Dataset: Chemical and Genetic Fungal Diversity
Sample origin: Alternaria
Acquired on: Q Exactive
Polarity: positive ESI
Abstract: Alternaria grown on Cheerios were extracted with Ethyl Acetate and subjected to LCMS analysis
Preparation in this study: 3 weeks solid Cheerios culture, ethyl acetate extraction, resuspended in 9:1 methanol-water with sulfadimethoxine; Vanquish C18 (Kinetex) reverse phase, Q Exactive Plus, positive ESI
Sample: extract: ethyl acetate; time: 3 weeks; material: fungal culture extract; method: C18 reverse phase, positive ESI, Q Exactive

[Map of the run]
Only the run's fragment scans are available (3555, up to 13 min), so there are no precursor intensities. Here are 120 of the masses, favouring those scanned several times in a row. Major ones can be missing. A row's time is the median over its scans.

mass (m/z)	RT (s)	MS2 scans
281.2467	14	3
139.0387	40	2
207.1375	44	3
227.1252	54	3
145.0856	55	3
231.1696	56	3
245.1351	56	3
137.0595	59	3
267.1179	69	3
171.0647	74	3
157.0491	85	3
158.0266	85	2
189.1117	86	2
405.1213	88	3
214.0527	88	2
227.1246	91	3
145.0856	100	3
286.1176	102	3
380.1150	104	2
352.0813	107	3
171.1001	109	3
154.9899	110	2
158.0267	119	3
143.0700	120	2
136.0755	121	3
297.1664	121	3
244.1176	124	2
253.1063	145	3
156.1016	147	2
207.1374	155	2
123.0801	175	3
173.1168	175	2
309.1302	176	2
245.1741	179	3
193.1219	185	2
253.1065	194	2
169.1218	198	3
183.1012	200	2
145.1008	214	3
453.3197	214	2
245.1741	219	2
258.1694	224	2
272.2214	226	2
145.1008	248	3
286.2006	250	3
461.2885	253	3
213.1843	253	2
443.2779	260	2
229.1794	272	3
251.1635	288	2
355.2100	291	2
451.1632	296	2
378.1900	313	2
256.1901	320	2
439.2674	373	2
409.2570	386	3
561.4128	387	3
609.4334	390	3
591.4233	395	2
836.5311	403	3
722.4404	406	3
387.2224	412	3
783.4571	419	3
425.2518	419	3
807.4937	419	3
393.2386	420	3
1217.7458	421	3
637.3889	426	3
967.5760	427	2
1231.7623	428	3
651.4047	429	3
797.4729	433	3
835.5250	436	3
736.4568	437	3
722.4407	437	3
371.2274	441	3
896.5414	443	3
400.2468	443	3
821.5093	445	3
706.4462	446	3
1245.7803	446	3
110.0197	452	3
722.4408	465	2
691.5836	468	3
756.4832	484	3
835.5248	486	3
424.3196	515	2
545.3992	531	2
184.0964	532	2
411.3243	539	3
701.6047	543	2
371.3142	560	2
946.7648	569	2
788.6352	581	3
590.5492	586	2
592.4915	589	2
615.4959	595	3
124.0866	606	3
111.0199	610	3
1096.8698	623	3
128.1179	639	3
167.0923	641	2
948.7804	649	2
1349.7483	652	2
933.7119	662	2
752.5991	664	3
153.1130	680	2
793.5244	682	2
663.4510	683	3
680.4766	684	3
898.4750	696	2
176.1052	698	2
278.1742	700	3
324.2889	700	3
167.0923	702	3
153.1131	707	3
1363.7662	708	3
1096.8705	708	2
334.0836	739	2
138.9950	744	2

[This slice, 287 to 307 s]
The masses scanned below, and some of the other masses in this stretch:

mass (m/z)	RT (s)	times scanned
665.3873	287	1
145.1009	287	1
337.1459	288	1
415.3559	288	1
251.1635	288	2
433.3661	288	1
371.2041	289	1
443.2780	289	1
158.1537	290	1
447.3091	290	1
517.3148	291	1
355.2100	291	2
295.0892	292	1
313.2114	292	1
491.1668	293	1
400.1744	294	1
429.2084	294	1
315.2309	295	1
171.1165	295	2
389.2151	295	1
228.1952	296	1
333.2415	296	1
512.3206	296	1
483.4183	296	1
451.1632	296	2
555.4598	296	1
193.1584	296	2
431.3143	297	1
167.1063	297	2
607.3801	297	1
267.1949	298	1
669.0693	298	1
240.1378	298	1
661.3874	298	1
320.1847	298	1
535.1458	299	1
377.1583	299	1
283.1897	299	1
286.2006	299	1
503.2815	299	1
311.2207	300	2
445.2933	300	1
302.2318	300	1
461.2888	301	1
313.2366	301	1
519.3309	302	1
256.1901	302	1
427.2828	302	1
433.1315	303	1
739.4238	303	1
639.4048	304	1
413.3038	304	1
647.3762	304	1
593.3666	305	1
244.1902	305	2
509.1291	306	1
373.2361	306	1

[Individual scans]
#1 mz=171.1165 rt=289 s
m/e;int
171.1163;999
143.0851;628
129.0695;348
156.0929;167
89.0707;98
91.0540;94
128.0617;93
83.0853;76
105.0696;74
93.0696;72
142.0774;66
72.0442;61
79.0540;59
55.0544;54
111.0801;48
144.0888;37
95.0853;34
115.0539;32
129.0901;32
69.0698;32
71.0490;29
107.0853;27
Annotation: Composition C13H15+; not identified further.
Peak formulas, by exact mass: 55.0544 = C4H7+; 69.0698 = C5H9+; 79.0540 = C6H7+; 83.0853 = C6H11+; 91.0540 = C7H7+; 93.0696 = C7H9+; 95.0853 = C7H11+; 105.0696 = C8H9+; 107.0853 = C8H11+; 115.0539 = C9H7+; 128.0617 = C10H8+•; 129.0695 = C10H9+; 142.0774 = C11H10+•; 143.0851 = C11H11+; 156.0929 = C12H12+•; 171.1163 = C13H15+ (precursor)

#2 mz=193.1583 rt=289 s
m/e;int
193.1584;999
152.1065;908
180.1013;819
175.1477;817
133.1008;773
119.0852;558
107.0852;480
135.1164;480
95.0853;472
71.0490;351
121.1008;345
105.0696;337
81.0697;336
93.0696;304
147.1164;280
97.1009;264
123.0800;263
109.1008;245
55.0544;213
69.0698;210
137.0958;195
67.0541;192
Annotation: Composition C13H21O+; not identified further.
Peak formulas, by exact mass: 55.0544 = C4H7+; 67.0541 = C5H7+; 69.0698 = C5H9+; 71.0490 = C4H7O+; 81.0697 = C6H9+; 93.0696 = C7H9+; 95.0853 = C7H11+; 97.1009 = C7H13+; 105.0696 = C8H9+; 107.0852 = C8H11+; 109.1008 = C8H13+; 119.0852 = C9H11+; 123.0800 = C8H11O+; 133.1008 = C10H13+; 135.1164 = C10H15+; 137.0958 = C9H13O+; 147.1164 = C11H15+; 175.1477 = C13H19+; 193.1584 = C13H21O+ (precursor)

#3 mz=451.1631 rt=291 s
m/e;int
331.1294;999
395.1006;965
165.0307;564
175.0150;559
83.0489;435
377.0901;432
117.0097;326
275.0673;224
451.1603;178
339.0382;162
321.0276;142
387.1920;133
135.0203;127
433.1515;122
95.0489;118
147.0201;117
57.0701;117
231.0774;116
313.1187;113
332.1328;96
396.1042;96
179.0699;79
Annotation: Ion formula probably C19H33O8P2+.
Peak formulas, by exact mass: 57.0701 = C4H9+; 83.0489 = C5H7O+; 95.0489 = C6H7O+; 135.0203 = C4H8O3P+; 147.0201 = C5H8O3P+; 165.0307 = C5H10O4P+; 175.0150 = C6H8O4P+; 179.0699 = C10H11O3+; 231.0774 = C10H16O4P+; 313.1187 = C15H22O5P+; 321.0276 = C11H15O7P2+; 339.0382 = C11H17O8P2+; 377.0901 = C15H23O7P2+; 395.1006 = C15H25O8P2+; 433.1515 = C19H31O7P2+; 451.1603 = C19H33O8P2+ (precursor)

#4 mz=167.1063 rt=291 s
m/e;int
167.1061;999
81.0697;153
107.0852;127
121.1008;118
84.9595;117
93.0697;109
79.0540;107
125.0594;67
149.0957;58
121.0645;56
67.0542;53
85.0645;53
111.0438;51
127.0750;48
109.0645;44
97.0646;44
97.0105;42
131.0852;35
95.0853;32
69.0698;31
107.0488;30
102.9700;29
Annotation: Composition C10H15O2+; not identified further.
Peak formulas, by exact mass: 67.0542 = C5H7+; 69.0698 = C5H9+; 79.0540 = C6H7+; 81.0697 = C6H9+; 85.0645 = C5H9O+; 93.0697 = C7H9+; 95.0853 = C7H11+; 97.0646 = C6H9O+; 107.0488 = C7H7O+; 107.0852 = C8H11+; 109.0645 = C7H9O+; 111.0438 = C6H7O2+; 121.0645 = C8H9O+; 125.0594 = C7H9O2+; 127.0750 = C7H11O2+; 131.0852 = C10H11+; 149.0957 = C10H13O+; 167.1061 = C10H15O2+ (precursor)

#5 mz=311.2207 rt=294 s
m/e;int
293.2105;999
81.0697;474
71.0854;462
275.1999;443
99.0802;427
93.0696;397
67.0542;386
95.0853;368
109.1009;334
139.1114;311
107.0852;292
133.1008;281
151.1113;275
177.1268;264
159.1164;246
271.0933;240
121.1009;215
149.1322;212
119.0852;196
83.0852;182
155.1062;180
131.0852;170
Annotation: Composition C18H31O4+; not identified further.
Peak formulas, by exact mass: 67.0542 = C5H7+; 71.0854 = C5H11+; 81.0697 = C6H9+; 83.0852 = C6H11+; 93.0696 = C7H9+; 95.0853 = C7H11+; 99.0802 = C6H11O+; 107.0852 = C8H11+; 109.1009 = C8H13+; 119.0852 = C9H11+; 131.0852 = C10H11+; 133.1008 = C10H13+; 139.1114 = C9H15O+; 149.1322 = C11H17+; 151.1113 = C10H15O+; 155.1062 = C9H15O2+; 159.1164 = C12H15+; 177.1268 = C12H17O+; 275.1999 = C18H27O2+; 293.2105 = C18H29O3+

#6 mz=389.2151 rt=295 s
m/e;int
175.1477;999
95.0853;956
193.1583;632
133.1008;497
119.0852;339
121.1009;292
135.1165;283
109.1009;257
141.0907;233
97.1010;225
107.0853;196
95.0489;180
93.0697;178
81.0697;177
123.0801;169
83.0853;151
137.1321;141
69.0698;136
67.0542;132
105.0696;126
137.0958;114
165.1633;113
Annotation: Level 4: C19H32O8 | [M+H]+.
Peak formulas, by exact mass: 67.0542 = C5H7+; 69.0698 = C5H9+; 81.0697 = C6H9+; 83.0853 = C6H11+; 93.0697 = C7H9+; 95.0489 = C6H7O+; 95.0853 = C7H11+; 97.1010 = C7H13+; 105.0696 = C8H9+; 107.0853 = C8H11+; 109.1009 = C8H13+; 119.0852 = C9H11+; 123.0801 = C8H11O+; 133.1008 = C10H13+; 135.1165 = C10H15+; 137.0958 = C9H13O+; 137.1321 = C10H17+; 141.0907 = C8H13O2+; 165.1633 = C12H21+; 175.1477 = C13H19+; 193.1583 = C13H21O+

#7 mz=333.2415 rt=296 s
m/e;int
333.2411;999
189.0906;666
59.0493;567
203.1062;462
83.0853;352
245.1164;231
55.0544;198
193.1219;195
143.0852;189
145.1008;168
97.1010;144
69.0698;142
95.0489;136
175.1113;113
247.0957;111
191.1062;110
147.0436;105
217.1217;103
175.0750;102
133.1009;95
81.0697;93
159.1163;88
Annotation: Composition C21H33O3+; not identified further.
Peak formulas, by exact mass: 55.0544 = C4H7+; 59.0493 = C3H7O+; 69.0698 = C5H9+; 81.0697 = C6H9+; 83.0853 = C6H11+; 95.0489 = C6H7O+; 97.1010 = C7H13+; 133.1009 = C10H13+; 143.0852 = C11H11+; 145.1008 = C11H13+; 147.0436 = C9H7O2+; 159.1163 = C12H15+; 175.0750 = C11H11O2+; 175.1113 = C12H15O+; 189.0906 = C12H13O2+; 191.1062 = C12H15O2+; 193.1219 = C12H17O2+; 203.1062 = C13H15O2+; 217.1217 = C14H17O2+; 333.2411 = C21H33O3+ (precursor)

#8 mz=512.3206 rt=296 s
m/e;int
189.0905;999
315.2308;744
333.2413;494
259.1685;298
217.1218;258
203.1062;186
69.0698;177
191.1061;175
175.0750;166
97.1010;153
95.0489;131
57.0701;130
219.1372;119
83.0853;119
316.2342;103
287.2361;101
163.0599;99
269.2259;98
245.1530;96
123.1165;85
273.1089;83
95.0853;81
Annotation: Ion C27H46NO8+, likely [M+NH4]+ of C27H42O8; structure open.
Peak formulas, by exact mass: 57.0701 = C4H9+; 69.0698 = C5H9+; 83.0853 = C6H11+; 95.0489 = C6H7O+; 95.0853 = C7H11+; 97.1010 = C7H13+; 123.1165 = C9H15+; 163.0599 = C6H11O5+; 175.0750 = C11H11O2+; 189.0905 = C12H13O2+; 191.1061 = C12H15O2+; 203.1062 = C13H15O2+; 217.1218 = C14H17O2+; 219.1372 = C14H19O2+; 245.1530 = C16H21O2+; 259.1685 = C17H23O2+; 269.2259 = C20H29+; 287.2361 = C20H31O+; 315.2308 = C21H31O2+; 333.2413 = C21H33O3+

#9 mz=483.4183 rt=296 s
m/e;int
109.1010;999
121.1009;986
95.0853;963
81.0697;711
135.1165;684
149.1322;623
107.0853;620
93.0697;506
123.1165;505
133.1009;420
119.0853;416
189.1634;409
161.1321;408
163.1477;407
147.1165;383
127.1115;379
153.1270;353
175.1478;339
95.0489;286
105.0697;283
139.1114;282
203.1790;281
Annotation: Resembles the [M+H-2H2O]+ spectrum of Protopanaxadiol (CC(C)=CCCC(C)(O)C1CCC2(C)C1C(O)CC1C3(C)CCC(O)C(C)(C)C3CCC12C, m/z 425.3778); the precursor differs by +C3H6O. Ion formula C33H55O2+. The scaffold is a hypothesis.
Peak formulas, by exact mass: 81.0697 = C6H9+; 93.0697 = C7H9+; 95.0489 = C6H7O+; 95.0853 = C7H11+; 105.0697 = C8H9+; 107.0853 = C8H11+; 109.1010 = C8H13+; 119.0853 = C9H11+; 123.1165 = C9H15+; 127.1115 = C8H15O+; 133.1009 = C10H13+; 135.1165 = C10H15+; 139.1114 = C9H15O+; 147.1165 = C11H15+; 149.1322 = C11H17+; 153.1270 = C10H17O+; 161.1321 = C12H17+; 163.1477 = C12H19+; 175.1478 = C13H19+; 189.1634 = C14H21+; 203.1790 = C15H23+

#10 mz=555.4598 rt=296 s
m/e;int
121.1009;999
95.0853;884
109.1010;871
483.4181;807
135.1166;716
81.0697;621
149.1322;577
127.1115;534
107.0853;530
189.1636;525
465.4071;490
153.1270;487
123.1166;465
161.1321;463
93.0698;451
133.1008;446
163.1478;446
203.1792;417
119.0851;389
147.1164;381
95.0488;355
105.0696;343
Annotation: Candidate ion formulas, none certain: C33H63O6+ 0.90. If right, neutral C33H62O6, [M+H]+. If C33H63O6+: peaks explained: 483.4181 C33H55O2+, 465.4071 C33H53O+, 203.1792 C15H23+, 189.1636 C14H21+, 163.1478 C12H19+, 161.1321 C12H17+, 153.1270 C10H17O+, 149.1322 C11H17+, 147.1164 C11H15+, 135.1166 C10H15+, 133.1008 C10H13+, 127.1115 C8H15O+, 123.1166 C9H15+, 119.0851 C9H11+, 109.1010 C8H13+, 107.0853 C8H11+, 105.0696 C8H9+, 95.0853 C7H11+, 95.0488 C6H7O+, 93.0698 C7H9+, 81.0697 C6H9+.

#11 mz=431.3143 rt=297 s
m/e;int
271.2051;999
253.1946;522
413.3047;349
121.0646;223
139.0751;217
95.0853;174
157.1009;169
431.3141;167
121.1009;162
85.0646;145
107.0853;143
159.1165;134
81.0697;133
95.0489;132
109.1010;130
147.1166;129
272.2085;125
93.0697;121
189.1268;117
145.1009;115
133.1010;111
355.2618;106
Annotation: Ion C27H43O4+, likely [M+H]+ of C27H42O4; structure open. Class: Steroids and steroid derivatives.
Peak formulas, by exact mass: 81.0697 = C6H9+; 85.0646 = C5H9O+; 93.0697 = C7H9+; 95.0489 = C6H7O+; 95.0853 = C7H11+; 107.0853 = C8H11+; 109.1010 = C8H13+; 121.0646 = C8H9O+; 133.1010 = C10H13+; 139.0751 = C8H11O2+; 145.1009 = C11H13+; 147.1166 = C11H15+; 157.1009 = C12H13+; 159.1165 = C12H15+; 189.1268 = C13H17O+; 253.1946 = C19H25+; 271.2051 = C19H27O+; 355.2618 = C24H35O2+; 413.3047 = C27H41O3+; 431.3141 = C27H43O4+ (precursor)

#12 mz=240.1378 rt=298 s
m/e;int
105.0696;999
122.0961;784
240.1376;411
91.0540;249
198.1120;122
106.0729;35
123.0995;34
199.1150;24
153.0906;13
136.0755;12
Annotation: [M+H]+ of C16H17NO, probably 2-phenyl-N-(2-phenylethyl)acetamide, O=C(Cc1ccccc1)NCCc1ccccc1. Class: Benzene and substituted derivatives.
Structure candidates for C16H17NO [M+H]+, most likely first: 2-phenyl-N-(2-phenylethyl)acetamide, O=C(Cc1ccccc1)NCCc1ccccc1: 72%; something else: 28%
Peak formulas, by exact mass: 91.0540 = C7H7+ benzyl/tropylium; 105.0696 = C8H9+ (piece *CCc1ccccc1); 122.0961 = C8H12N+ (piece *NCCc1ccccc1); 240.1376 = C16H18NO+ (precursor)

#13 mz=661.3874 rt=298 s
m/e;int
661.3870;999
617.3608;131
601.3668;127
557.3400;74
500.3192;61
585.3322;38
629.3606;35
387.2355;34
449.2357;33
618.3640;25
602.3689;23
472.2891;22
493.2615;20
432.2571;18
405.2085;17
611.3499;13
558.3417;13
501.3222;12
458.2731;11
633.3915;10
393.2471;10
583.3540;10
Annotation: Ion C31H54N6NaO8+, likely [M+Na]+ of C31H54N6O8; structure open.
Peak formulas, by exact mass: 493.2615 = C22H38N4NaO7+; 557.3400 = C27H46N6NaO5+; 601.3668 = C29H50N6NaO6+; 617.3608 = C29H50N6NaO7+; 629.3606 = C30H50N6NaO7+; 633.3915 = C30H54N6NaO7+; 661.3870 = C31H54N6NaO8+ (precursor)

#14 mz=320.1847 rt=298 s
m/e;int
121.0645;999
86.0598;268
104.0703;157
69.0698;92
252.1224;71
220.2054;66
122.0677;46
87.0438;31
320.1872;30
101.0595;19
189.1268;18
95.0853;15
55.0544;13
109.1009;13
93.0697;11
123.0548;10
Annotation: Composition C18H26NO4+; not identified further.
Peak formulas, by exact mass: 69.0698 = C5H9+; 86.0598 = C4H8NO+; 104.0703 = C4H10NO2+; 121.0645 = C8H9O+; 220.2054 = C15H26N+; 252.1224 = C13H18NO4+; 320.1872 = C18H26NO4+ (precursor)

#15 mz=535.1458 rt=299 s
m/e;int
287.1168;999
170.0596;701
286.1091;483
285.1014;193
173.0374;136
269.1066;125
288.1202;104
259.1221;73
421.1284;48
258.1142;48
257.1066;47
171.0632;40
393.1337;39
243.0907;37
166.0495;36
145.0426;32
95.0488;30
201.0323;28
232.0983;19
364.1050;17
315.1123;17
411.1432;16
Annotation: Candidate ion formulas, none certain: C29H24N2NaO7+ 0.08.

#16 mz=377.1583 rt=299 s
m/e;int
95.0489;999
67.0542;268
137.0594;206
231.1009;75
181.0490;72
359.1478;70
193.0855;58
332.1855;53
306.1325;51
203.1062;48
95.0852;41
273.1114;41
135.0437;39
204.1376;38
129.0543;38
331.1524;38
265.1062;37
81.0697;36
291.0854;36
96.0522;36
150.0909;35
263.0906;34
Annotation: Composition C20H25O7+; not identified further.
Peak formulas, by exact mass: 67.0542 = C5H7+; 95.0489 = C6H7O+; 95.0852 = C7H11+; 137.0594 = C8H9O2+; 181.0490 = C9H9O4+; 193.0855 = C11H13O3+; 203.1062 = C13H15O2+; 231.1009 = C14H15O3+; 273.1114 = C16H17O4+; 359.1478 = C20H23O6+

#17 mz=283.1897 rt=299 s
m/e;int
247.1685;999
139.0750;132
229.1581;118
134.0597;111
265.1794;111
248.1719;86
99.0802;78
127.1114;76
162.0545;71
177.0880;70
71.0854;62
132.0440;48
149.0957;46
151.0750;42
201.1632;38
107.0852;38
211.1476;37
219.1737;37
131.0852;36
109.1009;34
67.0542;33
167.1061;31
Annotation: Composition C16H27O4+; not identified further.
Peak formulas, by exact mass: 71.0854 = C5H11+; 99.0802 = C6H11O+; 127.1114 = C8H15O+; 139.0750 = C8H11O2+; 149.0957 = C10H13O+; 151.0750 = C9H11O2+; 229.1581 = C16H21O+; 247.1685 = C16H23O2+; 265.1794 = C16H25O3+

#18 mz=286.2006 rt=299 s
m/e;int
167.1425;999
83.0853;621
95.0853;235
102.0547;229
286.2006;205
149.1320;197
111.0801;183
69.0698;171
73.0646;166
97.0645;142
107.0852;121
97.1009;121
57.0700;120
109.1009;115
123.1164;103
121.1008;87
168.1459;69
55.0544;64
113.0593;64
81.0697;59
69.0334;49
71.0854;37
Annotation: Composition C15H28NO4+; not identified further.
Peak formulas, by exact mass: 55.0544 = C4H7+; 57.0700 = C4H9+; 69.0334 = C4H5O+; 69.0698 = C5H9+; 73.0646 = C4H9O+; 81.0697 = C6H9+; 83.0853 = C6H11+; 95.0853 = C7H11+; 97.0645 = C6H9O+; 97.1009 = C7H13+; 102.0547 = C4H8NO2+; 107.0852 = C8H11+; 109.1009 = C8H13+; 111.0801 = C7H11O+; 113.0593 = C6H9O2+; 123.1164 = C9H15+; 149.1320 = C11H17+; 167.1425 = C11H19O+; 286.2006 = C15H28NO4+ (precursor)

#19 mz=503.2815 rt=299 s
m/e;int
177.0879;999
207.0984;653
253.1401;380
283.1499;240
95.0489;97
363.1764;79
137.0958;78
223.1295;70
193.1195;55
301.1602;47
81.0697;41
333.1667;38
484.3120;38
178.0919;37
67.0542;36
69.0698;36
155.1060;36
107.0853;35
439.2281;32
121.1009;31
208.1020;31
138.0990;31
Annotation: Ion C24H40N4NaO6+, likely [M+Na]+ of C24H40N4O6; structure open. Another ion of the same compound would help confirm this.
Peak formulas, by exact mass: 81.0697 = C6H9+; 95.0489 = C6H7O+; 137.0958 = C9H13O+; 177.0879 = C9H14NaO2+; 193.1195 = C10H18NaO2+; 207.0984 = C10H16NaO3+; 223.1295 = C11H20NaO3+; 253.1401 = C12H22NaO4+; 283.1499 = C13H24NaO5+; 363.1764 = C18H28NaO6+

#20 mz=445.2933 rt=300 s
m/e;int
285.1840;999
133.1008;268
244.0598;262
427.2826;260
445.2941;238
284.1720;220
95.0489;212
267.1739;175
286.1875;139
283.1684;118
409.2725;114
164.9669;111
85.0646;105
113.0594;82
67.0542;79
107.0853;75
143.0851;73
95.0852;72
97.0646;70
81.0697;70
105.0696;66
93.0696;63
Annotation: Ion C27H41O5+, likely [M+H]+ of C27H40O5; structure open.
Peak formulas, by exact mass: 67.0542 = C5H7+; 81.0697 = C6H9+; 85.0646 = C5H9O+; 93.0696 = C7H9+; 95.0489 = C6H7O+; 95.0852 = C7H11+; 97.0646 = C6H9O+; 105.0696 = C8H9+; 107.0853 = C8H11+; 113.0594 = C6H9O2+; 133.1008 = C10H13+; 143.0851 = C11H11+; 267.1739 = C19H23O+; 283.1684 = C19H23O2+; 285.1840 = C19H25O2+; 409.2725 = C27H37O3+; 427.2826 = C27H39O4+; 445.2941 = C27H41O5+ (precursor)

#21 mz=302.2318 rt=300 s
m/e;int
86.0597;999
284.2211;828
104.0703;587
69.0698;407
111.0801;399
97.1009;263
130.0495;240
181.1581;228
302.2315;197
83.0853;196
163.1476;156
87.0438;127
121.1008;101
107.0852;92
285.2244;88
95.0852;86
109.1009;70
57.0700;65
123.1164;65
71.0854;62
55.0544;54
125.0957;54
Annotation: Ion C16H32NO4+, likely [M+H]+ of C16H31NO4; structure open. Class: Carboxylic acids and derivatives.
Peak formulas, by exact mass: 55.0544 = C4H7+; 57.0700 = C4H9+; 69.0698 = C5H9+; 71.0854 = C5H11+; 83.0853 = C6H11+; 86.0597 = C4H8NO+; 87.0438 = C4H7O2+; 95.0852 = C7H11+; 97.1009 = C7H13+; 104.0703 = C4H10NO2+; 107.0852 = C8H11+; 109.1009 = C8H13+; 111.0801 = C7H11O+; 123.1164 = C9H15+; 125.0957 = C8H13O+; 130.0495 = C5H8NO3+; 163.1476 = C12H19+; 181.1581 = C12H21O+; 284.2211 = C16H30NO3+; 302.2315 = C16H32NO4+ (precursor)

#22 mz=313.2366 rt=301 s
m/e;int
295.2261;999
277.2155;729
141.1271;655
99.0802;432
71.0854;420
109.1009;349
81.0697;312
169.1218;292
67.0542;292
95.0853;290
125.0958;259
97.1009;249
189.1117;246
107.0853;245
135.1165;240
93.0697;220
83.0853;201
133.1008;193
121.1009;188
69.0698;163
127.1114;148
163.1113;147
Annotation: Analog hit: FA 18:2;O | [M+H]+ | delta +15.9949 | +O. That gives C18H32O4 ([M+H]+). The formula is firmer than the structure.
Peak formulas, by exact mass: 67.0542 = C5H7+; 69.0698 = C5H9+; 71.0854 = C5H11+; 81.0697 = C6H9+; 83.0853 = C6H11+; 93.0697 = C7H9+; 95.0853 = C7H11+; 97.1009 = C7H13+; 99.0802 = C6H11O+; 107.0853 = C8H11+; 109.1009 = C8H13+; 125.0958 = C8H13O+; 127.1114 = C8H15O+; 133.1008 = C10H13+; 135.1165 = C10H15+; 163.1113 = C11H15O+; 169.1218 = C10H17O2+; 277.2155 = C18H29O2+; 295.2261 = C18H31O3+

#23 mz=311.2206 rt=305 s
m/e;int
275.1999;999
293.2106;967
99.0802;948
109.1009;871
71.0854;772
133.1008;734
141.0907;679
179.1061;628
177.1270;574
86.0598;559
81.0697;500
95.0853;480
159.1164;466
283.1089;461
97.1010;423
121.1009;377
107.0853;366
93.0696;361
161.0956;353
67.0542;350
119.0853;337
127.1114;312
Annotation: Composition C18H31O4+; not identified further.
Peak formulas, by exact mass: 67.0542 = C5H7+; 71.0854 = C5H11+; 81.0697 = C6H9+; 93.0696 = C7H9+; 95.0853 = C7H11+; 97.1010 = C7H13+; 99.0802 = C6H11O+; 107.0853 = C8H11+; 109.1009 = C8H13+; 119.0853 = C9H11+; 127.1114 = C8H15O+; 133.1008 = C10H13+; 141.0907 = C8H13O2+; 159.1164 = C12H15+; 161.0956 = C11H13O+; 177.1270 = C12H17O+; 179.1061 = C11H15O2+; 275.1999 = C18H27O2+; 293.2106 = C18H29O3+

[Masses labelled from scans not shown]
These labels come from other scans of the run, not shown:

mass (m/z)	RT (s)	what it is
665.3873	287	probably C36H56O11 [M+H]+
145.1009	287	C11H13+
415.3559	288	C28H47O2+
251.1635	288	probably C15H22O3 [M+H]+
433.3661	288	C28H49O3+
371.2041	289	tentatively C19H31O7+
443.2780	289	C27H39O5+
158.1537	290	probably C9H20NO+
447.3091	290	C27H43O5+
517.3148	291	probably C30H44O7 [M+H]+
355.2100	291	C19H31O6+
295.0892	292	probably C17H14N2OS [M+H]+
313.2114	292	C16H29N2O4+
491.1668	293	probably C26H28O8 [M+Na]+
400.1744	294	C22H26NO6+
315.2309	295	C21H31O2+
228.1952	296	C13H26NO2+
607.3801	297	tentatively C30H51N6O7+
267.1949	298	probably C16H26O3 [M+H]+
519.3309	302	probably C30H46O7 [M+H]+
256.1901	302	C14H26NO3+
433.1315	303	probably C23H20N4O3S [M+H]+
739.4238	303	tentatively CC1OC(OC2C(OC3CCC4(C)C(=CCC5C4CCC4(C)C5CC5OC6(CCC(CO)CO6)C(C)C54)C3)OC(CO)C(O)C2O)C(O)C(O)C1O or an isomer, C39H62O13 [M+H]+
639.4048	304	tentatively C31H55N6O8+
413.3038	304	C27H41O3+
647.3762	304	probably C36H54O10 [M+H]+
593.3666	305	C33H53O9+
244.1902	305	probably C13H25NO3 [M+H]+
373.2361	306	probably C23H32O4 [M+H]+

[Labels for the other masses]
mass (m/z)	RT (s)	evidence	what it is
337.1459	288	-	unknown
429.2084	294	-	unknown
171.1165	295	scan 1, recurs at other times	C13H15+ (perhaps background, or a peak's tail)
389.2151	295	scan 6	probably C19H32O8 [M+H]+
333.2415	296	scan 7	C21H33O3+
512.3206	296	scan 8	probably C27H42O8 [M+NH4]+
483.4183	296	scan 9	C33H55O2+
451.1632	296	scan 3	tentatively C19H33O8P2+
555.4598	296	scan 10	unknown
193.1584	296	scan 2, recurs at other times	C13H21O+ (perhaps background, or a peak's tail)
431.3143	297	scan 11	probably C27H42O4 [M+H]+
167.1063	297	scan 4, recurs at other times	C10H15O2+ (perhaps background, or a peak's tail)
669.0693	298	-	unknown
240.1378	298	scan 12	likely 2-phenyl-N-(2-phenylethyl)acetamide, C16H17NO [M+H]+
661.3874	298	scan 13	probably C31H54N6O8 [M+Na]+
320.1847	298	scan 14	C18H26NO4+
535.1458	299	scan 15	unknown
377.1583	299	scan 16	C20H25O7+
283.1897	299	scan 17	C16H27O4+
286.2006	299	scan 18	C15H28NO4+
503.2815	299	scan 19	probably C24H40N4O6 [M+Na]+
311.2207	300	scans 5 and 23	C18H31O4+
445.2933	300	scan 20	probably C27H40O5 [M+H]+
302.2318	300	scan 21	probably C16H31NO4 [M+H]+
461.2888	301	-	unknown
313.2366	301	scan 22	probably C18H32O4 [M+H]+
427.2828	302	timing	probably [M+H-H2O]+ of the molecule that gives 445.2933 (C27H40O5)
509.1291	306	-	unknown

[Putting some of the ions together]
- At 300 s, 2 masses probably come from one molecule, C27H40O5: 445.2933 [M+H]+ and 427.2828 [M+H-H2O]+.